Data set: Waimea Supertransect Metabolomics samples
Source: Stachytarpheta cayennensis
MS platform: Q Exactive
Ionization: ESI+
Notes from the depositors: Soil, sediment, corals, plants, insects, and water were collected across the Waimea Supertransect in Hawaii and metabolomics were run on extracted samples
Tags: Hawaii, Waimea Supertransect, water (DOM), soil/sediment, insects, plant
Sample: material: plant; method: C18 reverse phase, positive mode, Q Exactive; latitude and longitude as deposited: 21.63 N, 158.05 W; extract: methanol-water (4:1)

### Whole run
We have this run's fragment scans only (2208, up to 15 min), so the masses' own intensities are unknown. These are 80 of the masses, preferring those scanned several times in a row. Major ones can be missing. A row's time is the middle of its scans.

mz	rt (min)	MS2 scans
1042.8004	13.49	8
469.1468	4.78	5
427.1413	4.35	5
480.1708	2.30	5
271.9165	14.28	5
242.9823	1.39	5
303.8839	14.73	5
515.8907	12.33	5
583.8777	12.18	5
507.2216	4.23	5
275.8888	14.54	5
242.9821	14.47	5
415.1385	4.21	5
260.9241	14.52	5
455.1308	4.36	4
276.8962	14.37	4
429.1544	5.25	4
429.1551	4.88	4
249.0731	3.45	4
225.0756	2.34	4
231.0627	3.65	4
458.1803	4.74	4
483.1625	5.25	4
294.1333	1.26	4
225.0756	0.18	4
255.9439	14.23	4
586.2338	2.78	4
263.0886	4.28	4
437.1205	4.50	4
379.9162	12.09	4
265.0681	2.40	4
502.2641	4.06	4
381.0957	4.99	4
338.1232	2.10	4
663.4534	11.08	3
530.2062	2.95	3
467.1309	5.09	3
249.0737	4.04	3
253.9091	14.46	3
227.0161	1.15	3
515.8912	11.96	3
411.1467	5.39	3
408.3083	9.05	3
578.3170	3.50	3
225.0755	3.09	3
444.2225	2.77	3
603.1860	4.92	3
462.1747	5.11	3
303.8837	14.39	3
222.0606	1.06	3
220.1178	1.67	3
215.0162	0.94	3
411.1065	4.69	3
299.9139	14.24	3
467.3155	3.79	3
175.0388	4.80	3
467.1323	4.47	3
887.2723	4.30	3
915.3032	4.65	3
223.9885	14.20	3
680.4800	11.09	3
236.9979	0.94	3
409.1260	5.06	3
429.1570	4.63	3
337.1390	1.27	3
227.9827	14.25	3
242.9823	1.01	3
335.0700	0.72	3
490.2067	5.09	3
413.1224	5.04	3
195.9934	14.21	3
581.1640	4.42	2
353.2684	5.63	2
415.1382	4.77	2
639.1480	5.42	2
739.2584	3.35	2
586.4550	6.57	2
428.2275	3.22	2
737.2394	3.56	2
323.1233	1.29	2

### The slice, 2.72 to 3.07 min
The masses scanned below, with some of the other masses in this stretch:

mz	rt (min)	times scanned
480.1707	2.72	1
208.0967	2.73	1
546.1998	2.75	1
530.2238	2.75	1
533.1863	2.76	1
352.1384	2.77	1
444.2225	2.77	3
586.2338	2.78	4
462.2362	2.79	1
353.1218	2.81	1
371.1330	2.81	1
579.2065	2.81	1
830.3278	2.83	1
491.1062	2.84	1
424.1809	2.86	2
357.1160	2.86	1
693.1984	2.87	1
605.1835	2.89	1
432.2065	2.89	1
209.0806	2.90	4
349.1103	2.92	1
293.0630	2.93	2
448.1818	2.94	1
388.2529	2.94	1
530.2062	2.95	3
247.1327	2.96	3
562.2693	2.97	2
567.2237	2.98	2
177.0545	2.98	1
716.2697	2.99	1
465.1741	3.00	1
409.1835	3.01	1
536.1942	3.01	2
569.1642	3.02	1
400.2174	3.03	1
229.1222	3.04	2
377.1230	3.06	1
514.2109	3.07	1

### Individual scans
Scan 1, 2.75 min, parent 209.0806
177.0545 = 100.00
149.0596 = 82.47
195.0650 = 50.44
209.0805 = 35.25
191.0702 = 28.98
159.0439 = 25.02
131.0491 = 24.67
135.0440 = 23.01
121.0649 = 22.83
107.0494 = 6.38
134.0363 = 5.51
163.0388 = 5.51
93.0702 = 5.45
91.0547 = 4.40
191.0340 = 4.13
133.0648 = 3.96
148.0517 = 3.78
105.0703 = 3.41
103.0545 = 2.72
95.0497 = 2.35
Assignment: The ion is C11H13O4+. Possibly formed in the source. (p = 1.00).
Annotated peaks: 91.0547 = C7H7+ loss of C4H6O4 | 93.0702 = C7H9+ loss of C4H4O4 | 107.0494 = C7H7O+ loss of C4H6O3 | 121.0649 = C8H9O+ loss of C3H4O3 | 131.0491 = C9H7O+ loss of C2H6O3 | 135.0440 = C8H7O2+ loss of C3H6O2 | 149.0596 = C9H9O2+ loss of C2H4O2 | 159.0439 = C10H7O2+ | 163.0388 = C9H7O3+ loss of C2H6O | 177.0545 = C10H9O3+ loss of CH4O | 191.0702 = C11H11O3+ loss of H2O | 195.0650 = C10H11O4+ loss of CH2 | 209.0805 = C11H13O4+ precursor

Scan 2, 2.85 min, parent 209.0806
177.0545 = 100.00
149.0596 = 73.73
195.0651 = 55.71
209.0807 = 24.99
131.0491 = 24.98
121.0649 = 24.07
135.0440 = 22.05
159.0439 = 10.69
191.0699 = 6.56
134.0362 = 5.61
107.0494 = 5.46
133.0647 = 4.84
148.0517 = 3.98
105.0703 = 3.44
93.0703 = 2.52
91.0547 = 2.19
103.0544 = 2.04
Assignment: The ion is C11H13O4+. Possibly formed in the source. (p = 1.00).
Annotated peaks: 107.0494 = C7H7O+ loss of C4H6O3 | 121.0649 = C8H9O+ loss of C3H4O3 | 131.0491 = C9H7O+ loss of C2H6O3 | 133.0647 = C9H9O+ loss of C2H4O3 | 135.0440 = C8H7O2+ loss of C3H6O2 | 149.0596 = C9H9O2+ loss of C2H4O2 | 159.0439 = C10H7O2+ | 177.0545 = C10H9O3+ loss of CH4O | 191.0699 = C11H11O3+ loss of H2O | 195.0651 = C10H11O4+ loss of CH2 | 209.0807 = C11H13O4+ precursor

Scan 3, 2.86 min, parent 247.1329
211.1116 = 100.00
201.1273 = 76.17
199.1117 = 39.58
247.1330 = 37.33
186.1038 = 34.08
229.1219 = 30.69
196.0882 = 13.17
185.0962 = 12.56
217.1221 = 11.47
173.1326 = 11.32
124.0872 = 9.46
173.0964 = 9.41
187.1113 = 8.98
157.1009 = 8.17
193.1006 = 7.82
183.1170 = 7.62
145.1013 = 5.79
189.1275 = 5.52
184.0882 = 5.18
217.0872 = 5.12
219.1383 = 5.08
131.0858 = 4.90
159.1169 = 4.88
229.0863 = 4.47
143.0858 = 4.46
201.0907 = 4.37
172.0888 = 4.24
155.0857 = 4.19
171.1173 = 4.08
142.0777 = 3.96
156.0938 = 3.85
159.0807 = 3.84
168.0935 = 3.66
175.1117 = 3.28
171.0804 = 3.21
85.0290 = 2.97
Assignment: The ion is C15H19O3+. (p = 1.00).
Annotated peaks: 131.0858 = C10H11+ loss of C5H8O3 | 143.0858 = C11H11+ loss of C4H8O3 | 145.1013 = C11H13+ loss of C4H6O3 | 155.0857 = C12H11+ loss of C3H8O3 | 157.1009 = C12H13+ loss of C3H6O3 | 159.1169 = C12H15+ loss of C3H4O3 | 171.1173 = C13H15+ loss of C2H4O3 | 173.0964 = C12H13O+ loss of C3H6O2 | 173.1326 = C13H17+ loss of C2H2O3 | 183.1170 = C14H15+ loss of CH2O2 + H2O | 185.0962 = C13H13O+ loss of C2H6O2 | 186.1038 = C13H14O+• | 187.1113 = C13H15O+ loss of C2H4O2 | 189.1275 = C13H17O+ loss of C2H2O2 | 193.1006 = C15H13+ loss of 3 H2O | 196.0882 = C14H12O+• | 199.1117 = C14H15O+ loss of CH4O2 | 201.0907 = C13H13O2+ loss of C2H6O | 201.1273 = C14H17O+ loss of CH2O2 | 211.1116 = C15H15O+ loss of 2 H2O | 217.0872 = C13H13O3+ loss of C2H6 | 217.1221 = C14H17O2+ loss of CH2O | 219.1383 = C14H19O2+ loss of CO | 229.1219 = C15H17O2+ loss of H2O | 247.1330 = C15H19O3+ precursor

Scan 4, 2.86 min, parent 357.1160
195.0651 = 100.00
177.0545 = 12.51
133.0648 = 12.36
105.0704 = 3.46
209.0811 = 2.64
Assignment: Likely formula C16H20O9 ([M+H]+, ion C16H21O9+). (p = 0.79).
Annotated peaks: 133.0648 = C9H9O+ | 177.0545 = C10H9O3+ loss of C6H12O6 | 195.0651 = C10H11O4+ loss of C6H10O5
Structure candidates for C16H20O9 [M+H]+, most likely first: 26% Gentiopicroside, C=CC1C2=CCOC(=O)C2=COC1OC1OC(CO)C(O)C(O)C1O | 4% Feruloyl Hexoside, COc1cc(C=CC(=O)OC2OC(CO)C(O)C(O)C2O)ccc1O | 70% none of these

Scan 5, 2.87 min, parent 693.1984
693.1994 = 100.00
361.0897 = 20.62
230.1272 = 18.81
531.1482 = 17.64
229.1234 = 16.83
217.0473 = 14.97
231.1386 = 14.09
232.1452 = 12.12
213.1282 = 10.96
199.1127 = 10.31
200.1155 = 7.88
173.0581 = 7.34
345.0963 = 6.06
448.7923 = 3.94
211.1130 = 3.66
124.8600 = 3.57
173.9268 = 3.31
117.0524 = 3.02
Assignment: Likely formula C30H38O17 ([M+Na]+, ion C30H38NaO17+). (p = 0.96).
Annotated peaks: 173.0581 = C9H10NaO2+ | 199.1127 = C14H15O+ | 211.1130 = C15H15O+ | 213.1282 = C15H17O+ | 217.0473 = C10H10NaO4+ | 229.1234 = C15H17O2+ | 230.1272 = C13H19NaO2+• | 231.1386 = C15H19O2+ | 232.1452 = C15H20O2+• | 345.0963 = C18H17O7+ | 361.0897 = C16H18NaO8+ | 531.1482 = C24H28NaO12+ loss of C6H10O5 | 693.1994 = C30H38NaO17+ precursor

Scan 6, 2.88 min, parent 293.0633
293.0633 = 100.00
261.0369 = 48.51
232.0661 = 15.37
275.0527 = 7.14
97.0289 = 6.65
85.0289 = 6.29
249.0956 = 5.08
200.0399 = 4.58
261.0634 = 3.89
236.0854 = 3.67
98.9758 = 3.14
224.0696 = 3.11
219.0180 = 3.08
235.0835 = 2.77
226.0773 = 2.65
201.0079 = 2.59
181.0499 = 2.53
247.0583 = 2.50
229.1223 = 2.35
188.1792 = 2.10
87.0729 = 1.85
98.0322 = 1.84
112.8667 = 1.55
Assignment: The ion is C12H14NaO7+. Another ion of the same compound would help confirm this. (p = 0.91).
Annotated peaks: 85.0289 = C4H5O2+ | 97.0289 = C5H5O2+ loss of C7H9NaO5 | 181.0499 = C9H9O4+ loss of C3H5NaO3 | 247.0583 = C11H12NaO5+ loss of CH2O2 | 261.0369 = C11H10NaO6+ loss of CH4O | 275.0527 = C12H12NaO6+ loss of H2O | 293.0633 = C12H14NaO7+ precursor

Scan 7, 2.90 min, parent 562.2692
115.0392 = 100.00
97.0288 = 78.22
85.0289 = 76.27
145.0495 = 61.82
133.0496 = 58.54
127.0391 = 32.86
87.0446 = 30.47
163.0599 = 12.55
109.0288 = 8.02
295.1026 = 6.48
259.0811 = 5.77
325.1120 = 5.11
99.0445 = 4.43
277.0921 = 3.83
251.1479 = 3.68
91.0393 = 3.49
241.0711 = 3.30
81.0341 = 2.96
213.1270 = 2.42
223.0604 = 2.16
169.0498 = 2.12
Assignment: Likely formula C22H40O15 ([M+NH4]+, ion C22H44NO15+). (p = 0.99).
Annotated peaks: 85.0289 = C4H5O2+ | 87.0446 = C4H7O2+ | 97.0288 = C5H5O2+ | 99.0445 = C5H7O2+ | 109.0288 = C6H5O2+ | 115.0392 = C5H7O3+ | 127.0391 = C6H7O3+ | 133.0496 = C5H9O4+ | 145.0495 = C6H9O4+ | 163.0599 = C6H11O5+ | 259.0811 = C11H15O7+ | 295.1026 = C11H19O9+

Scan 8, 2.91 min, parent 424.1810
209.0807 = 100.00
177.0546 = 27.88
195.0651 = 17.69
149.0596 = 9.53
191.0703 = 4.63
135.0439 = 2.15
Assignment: Likely formula C17H26O11 ([M+NH4]+, ion C17H30NO11+). (p = 0.99). Likely class: Prenol lipids.
Annotated peaks: 149.0596 = C9H9O2+ | 177.0546 = C10H9O3+ | 191.0703 = C11H11O3+ | 195.0651 = C10H11O4+ | 209.0807 = C11H13O4+
Structure candidates for C17H26O11 [M+NH4]+, most likely first: 29% Ipolamiide, COC(=O)C1=COC(OC2OC(CO)C(O)C(O)C2O)C2C(C)(O)CCC12O | 6% 5,9-epi-penstemoside, COC(=O)C1=COC(OC2OC(CO)C(O)C(O)C2O)C2C(C)CC(O)C12O | 6% Shanzhiside methyl ester, COC(=O)C1=COC(OC2OC(CO)C(O)C(O)C2O)C2C1C(O)CC2(C)O | 59% none of these

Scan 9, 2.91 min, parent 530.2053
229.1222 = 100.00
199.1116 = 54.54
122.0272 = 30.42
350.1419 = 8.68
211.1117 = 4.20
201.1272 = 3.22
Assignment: Likely formula C24H35NO10S ([M+H]+, ion C24H36NO10S+). (p = 0.86). Likely class: Organooxygen compounds.
Annotated peaks: 122.0272 = C3H8NO2S+ | 199.1116 = C14H15O+ | 211.1117 = C15H15O+ | 229.1222 = C15H17O2+ | 350.1419 = C18H24NO4S+ loss of C6H12O6

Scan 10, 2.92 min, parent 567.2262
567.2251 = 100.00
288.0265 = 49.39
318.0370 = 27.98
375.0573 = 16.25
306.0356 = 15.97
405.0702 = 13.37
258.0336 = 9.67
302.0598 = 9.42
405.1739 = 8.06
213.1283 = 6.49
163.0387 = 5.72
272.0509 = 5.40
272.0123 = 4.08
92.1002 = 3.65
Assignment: Comes out with scan 7, and the two masses fit one molecule, C22H40O15, as [M+NH4]+ there and [M+Na]+ here. That would make the ion C22H40NaO15+.
Annotated peaks: 163.0387 = C9H7O3+ | 213.1283 = C15H17O+ | 288.0265 = C14H8O7+• | 405.1739 = C16H30NaO10+ loss of C6H10O5 | 567.2251 = C22H40NaO15+ precursor

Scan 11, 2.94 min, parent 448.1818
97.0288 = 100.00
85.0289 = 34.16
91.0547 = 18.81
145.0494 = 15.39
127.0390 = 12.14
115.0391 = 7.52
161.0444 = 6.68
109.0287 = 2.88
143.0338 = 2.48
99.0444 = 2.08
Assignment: Likely formula C19H26O11 ([M+NH4]+, ion C19H30NO11+). (p = 0.99). Likely class: Organooxygen compounds.
Annotated peaks: 85.0289 = C4H5O2+ | 91.0547 = C7H7+ | 97.0288 = C5H5O2+ | 115.0391 = C5H7O3+ | 127.0390 = C6H7O3+ | 145.0494 = C6H9O4+ | 161.0444 = C6H9O5+

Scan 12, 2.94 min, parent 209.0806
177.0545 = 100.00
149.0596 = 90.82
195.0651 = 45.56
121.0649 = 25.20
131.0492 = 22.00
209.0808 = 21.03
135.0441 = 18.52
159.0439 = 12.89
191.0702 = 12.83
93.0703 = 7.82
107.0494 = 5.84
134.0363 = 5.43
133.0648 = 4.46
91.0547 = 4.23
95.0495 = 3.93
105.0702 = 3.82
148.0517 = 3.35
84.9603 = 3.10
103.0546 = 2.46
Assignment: The ion is C11H13O4+. Possibly formed in the source. (p = 1.00).
Annotated peaks: 91.0547 = C7H7+ loss of C4H6O4 | 93.0703 = C7H9+ loss of C4H4O4 | 107.0494 = C7H7O+ loss of C4H6O3 | 121.0649 = C8H9O+ loss of C3H4O3 | 131.0492 = C9H7O+ loss of C2H6O3 | 133.0648 = C9H9O+ loss of C2H4O3 | 135.0441 = C8H7O2+ loss of C3H6O2 | 149.0596 = C9H9O2+ loss of C2H4O2 | 159.0439 = C10H7O2+ | 177.0545 = C10H9O3+ loss of CH4O | 191.0702 = C11H11O3+ loss of H2O | 195.0651 = C10H11O4+ loss of CH2 | 209.0808 = C11H13O4+ precursor

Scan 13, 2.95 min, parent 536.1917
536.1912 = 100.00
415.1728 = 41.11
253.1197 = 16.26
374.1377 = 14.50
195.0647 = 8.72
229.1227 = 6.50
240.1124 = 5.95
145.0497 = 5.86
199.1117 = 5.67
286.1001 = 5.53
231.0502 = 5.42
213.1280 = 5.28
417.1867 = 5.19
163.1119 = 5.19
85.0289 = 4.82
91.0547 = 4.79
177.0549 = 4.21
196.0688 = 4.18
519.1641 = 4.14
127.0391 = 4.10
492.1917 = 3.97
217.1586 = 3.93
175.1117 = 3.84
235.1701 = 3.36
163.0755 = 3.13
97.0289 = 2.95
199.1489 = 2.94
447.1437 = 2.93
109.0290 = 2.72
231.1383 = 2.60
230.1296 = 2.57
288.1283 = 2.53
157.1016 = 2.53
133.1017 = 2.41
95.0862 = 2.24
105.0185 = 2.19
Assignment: Likely formula C24H35NO9S ([M+Na]+, ion C24H35NNaO9S+). Another ion of the same compound would help confirm this. (p = 0.73).
Annotated peaks: 85.0289 = C4H5O2+ | 91.0547 = C7H7+ | 95.0862 = C7H11+ | 97.0289 = C5H5O2+ | 105.0185 = C3H5O4+ | 109.0290 = C6H5O2+ | 127.0391 = C6H7O3+ | 133.1017 = C10H13+ | 145.0497 = C6H9O4+ | 157.1016 = C12H13+ | 163.0755 = C10H11O2+ | 163.1119 = C11H15O+ | 175.1117 = C12H15O+ | 177.0549 = C10H9O3+ | 195.0647 = C10H11O4+ | 199.1117 = C14H15O+ | 199.1489 = C15H19+ | 217.1586 = C15H21O+ | 231.0502 = C9H11O7+ | 231.1383 = C15H19O2+ | 235.1701 = C15H23O2+ | 240.1124 = C14H17NaO2+• | 253.1197 = C15H18NaO2+ | 288.1283 = C9H22NO9+ | 415.1728 = C21H28NaO7+ loss of C3H7NO2S | 536.1912 = C24H35NNaO9S+ precursor

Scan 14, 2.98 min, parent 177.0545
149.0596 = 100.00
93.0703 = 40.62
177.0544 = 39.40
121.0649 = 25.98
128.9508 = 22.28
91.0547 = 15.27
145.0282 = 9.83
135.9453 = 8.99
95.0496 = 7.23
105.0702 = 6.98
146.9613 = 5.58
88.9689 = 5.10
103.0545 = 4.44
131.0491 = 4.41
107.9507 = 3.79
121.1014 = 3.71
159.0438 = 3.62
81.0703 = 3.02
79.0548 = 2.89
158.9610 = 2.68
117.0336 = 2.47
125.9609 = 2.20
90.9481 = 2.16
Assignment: The ion is C10H9O3+. (p = 1.00). Likely class: Benzofurans.
Annotated peaks: 91.0547 = C7H7+ loss of C3H2O3 | 93.0703 = C7H9+ loss of C3O3 | 95.0496 = C6H7O+ loss of C4H2O2 | 103.0545 = C8H7+ loss of C2H2O3 | 105.0702 = C8H9+ loss of C2O3 | 121.0649 = C8H9O+ loss of C2O2 | 131.0491 = C9H7O+ loss of CH2O2 | 145.0282 = C9H5O2+ loss of CH4O | 149.0596 = C9H9O2+ loss of CO | 177.0544 = C10H9O3+ precursor

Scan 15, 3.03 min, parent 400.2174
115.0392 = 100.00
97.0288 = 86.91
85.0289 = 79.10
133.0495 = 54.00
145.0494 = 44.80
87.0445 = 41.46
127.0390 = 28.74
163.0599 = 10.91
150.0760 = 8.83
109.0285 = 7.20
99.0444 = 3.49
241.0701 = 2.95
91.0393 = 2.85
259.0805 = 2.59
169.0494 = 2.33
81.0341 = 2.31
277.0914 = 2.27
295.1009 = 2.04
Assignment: Likely formula C16H30O10 ([M+NH4]+, ion C16H34NO10+). (p = 0.99). Likely class: Fatty Acyls.
Annotated peaks: 85.0289 = C4H5O2+ | 87.0445 = C4H7O2+ | 97.0288 = C5H5O2+ | 109.0285 = C6H5O2+ | 115.0392 = C5H7O3+ | 127.0390 = C6H7O3+ | 133.0495 = C5H9O4+ | 145.0494 = C6H9O4+ | 150.0760 = C5H12NO4+ | 163.0599 = C6H11O5+
Structure candidates for C16H30O10 [M+NH4]+, most likely first: 13% CC(C)CCOC1OC(COC2OCC(O)C(O)C2O)C(O)C(O)C1O | 7% CCCCCOC1OC(COC2OCC(O)C(O)C2O)C(O)C(O)C1O (in silico) | 80% none of these

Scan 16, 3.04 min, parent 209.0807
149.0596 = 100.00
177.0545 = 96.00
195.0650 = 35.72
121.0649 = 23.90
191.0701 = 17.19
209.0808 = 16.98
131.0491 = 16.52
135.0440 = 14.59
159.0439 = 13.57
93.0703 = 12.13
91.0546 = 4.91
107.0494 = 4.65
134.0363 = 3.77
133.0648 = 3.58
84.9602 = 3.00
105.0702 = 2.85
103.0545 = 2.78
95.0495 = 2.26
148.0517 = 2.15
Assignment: The ion is C11H13O4+. (p = 1.00).
Annotated peaks: 91.0546 = C7H7+ loss of C4H6O4 | 93.0703 = C7H9+ loss of C4H4O4 | 107.0494 = C7H7O+ loss of C4H6O3 | 121.0649 = C8H9O+ loss of C3H4O3 | 131.0491 = C9H7O+ loss of C2H6O3 | 135.0440 = C8H7O2+ loss of C3H6O2 | 149.0596 = C9H9O2+ loss of C2H4O2 | 159.0439 = C10H7O2+ | 177.0545 = C10H9O3+ loss of CH4O | 191.0701 = C11H11O3+ loss of H2O | 195.0650 = C10H11O4+ loss of CH2 | 209.0808 = C11H13O4+ precursor

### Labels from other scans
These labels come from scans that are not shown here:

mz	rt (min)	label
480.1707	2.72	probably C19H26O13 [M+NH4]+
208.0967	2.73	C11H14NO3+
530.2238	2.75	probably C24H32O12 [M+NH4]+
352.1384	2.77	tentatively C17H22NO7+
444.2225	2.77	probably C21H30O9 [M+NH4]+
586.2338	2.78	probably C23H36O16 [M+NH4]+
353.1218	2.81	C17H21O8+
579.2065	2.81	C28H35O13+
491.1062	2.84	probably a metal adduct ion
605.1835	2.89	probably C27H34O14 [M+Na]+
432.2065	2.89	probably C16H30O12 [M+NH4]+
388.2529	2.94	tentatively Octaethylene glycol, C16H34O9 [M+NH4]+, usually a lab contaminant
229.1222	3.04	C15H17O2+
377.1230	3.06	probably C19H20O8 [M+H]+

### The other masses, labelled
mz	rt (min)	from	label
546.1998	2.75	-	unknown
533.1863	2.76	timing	probably [M+H-2H2O]+ of the molecule that gives 586.2338 (C23H36O16)
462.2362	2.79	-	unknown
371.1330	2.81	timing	probably [M+H-2H2O]+ of the molecule that gives 424.1809 (C17H26O11)
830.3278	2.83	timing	probably [2M+NH4]+ of the molecule that gives 424.1809 (C17H26O11)
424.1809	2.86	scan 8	probably C17H26O11 [M+NH4]+
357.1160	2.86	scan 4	probably C16H20O9 [M+H]+
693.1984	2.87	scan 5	probably C30H38O17 [M+Na]+
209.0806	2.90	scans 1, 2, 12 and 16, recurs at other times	C11H13O4+ (perhaps background, or a peak's tail)
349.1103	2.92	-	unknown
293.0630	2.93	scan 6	probably C12H14NaO7+
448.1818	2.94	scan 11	probably C19H26O11 [M+NH4]+
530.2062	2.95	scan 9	probably C24H35NO10S [M+H]+
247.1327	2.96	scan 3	C15H19O3+
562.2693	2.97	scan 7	probably C22H40O15 [M+NH4]+
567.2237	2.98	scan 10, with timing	probably [M+Na]+ of the molecule that gives 562.2693 (C22H40O15)
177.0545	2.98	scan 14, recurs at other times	C10H9O3+ (perhaps background, or a peak's tail)
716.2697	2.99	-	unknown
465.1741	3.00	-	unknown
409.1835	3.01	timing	probably [M+K]+ of the molecule that gives 388.2529 (tentatively Octaethylene glycol), usually a lab contaminant
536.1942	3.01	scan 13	probably C24H35NO9S [M+Na]+
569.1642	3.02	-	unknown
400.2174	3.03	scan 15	probably C16H30O10 [M+NH4]+
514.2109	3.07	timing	probably [M+H]+ of the molecule that gives 536.1942 (C24H35NO9S)

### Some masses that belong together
- At 2.78 min, 2 masses probably come from one molecule, C23H36O16: 586.2338 [M+NH4]+ and 533.1863 [M+H-2H2O]+.
- At 2.86 min, 3 masses probably come from one molecule, C17H26O11: 424.1809 [M+NH4]+, 371.1330 [M+H-2H2O]+ and 830.3278 [2M+NH4]+.
- At 2.94 min, 2 masses probably come from one molecule, tentatively Octaethylene glycol (C16H34O9), usually a lab contaminant: 388.2529 [M+NH4]+ and 409.1835 [M+K]+.
- At 2.97 min, 2 masses probably come from one molecule, C22H40O15: 562.2693 [M+NH4]+ and 567.2237 [M+Na]+.
- At 3.01 min, 2 masses probably come from one molecule, C24H35NO9S: 536.1942 [M+Na]+ and 514.2109 [M+H]+.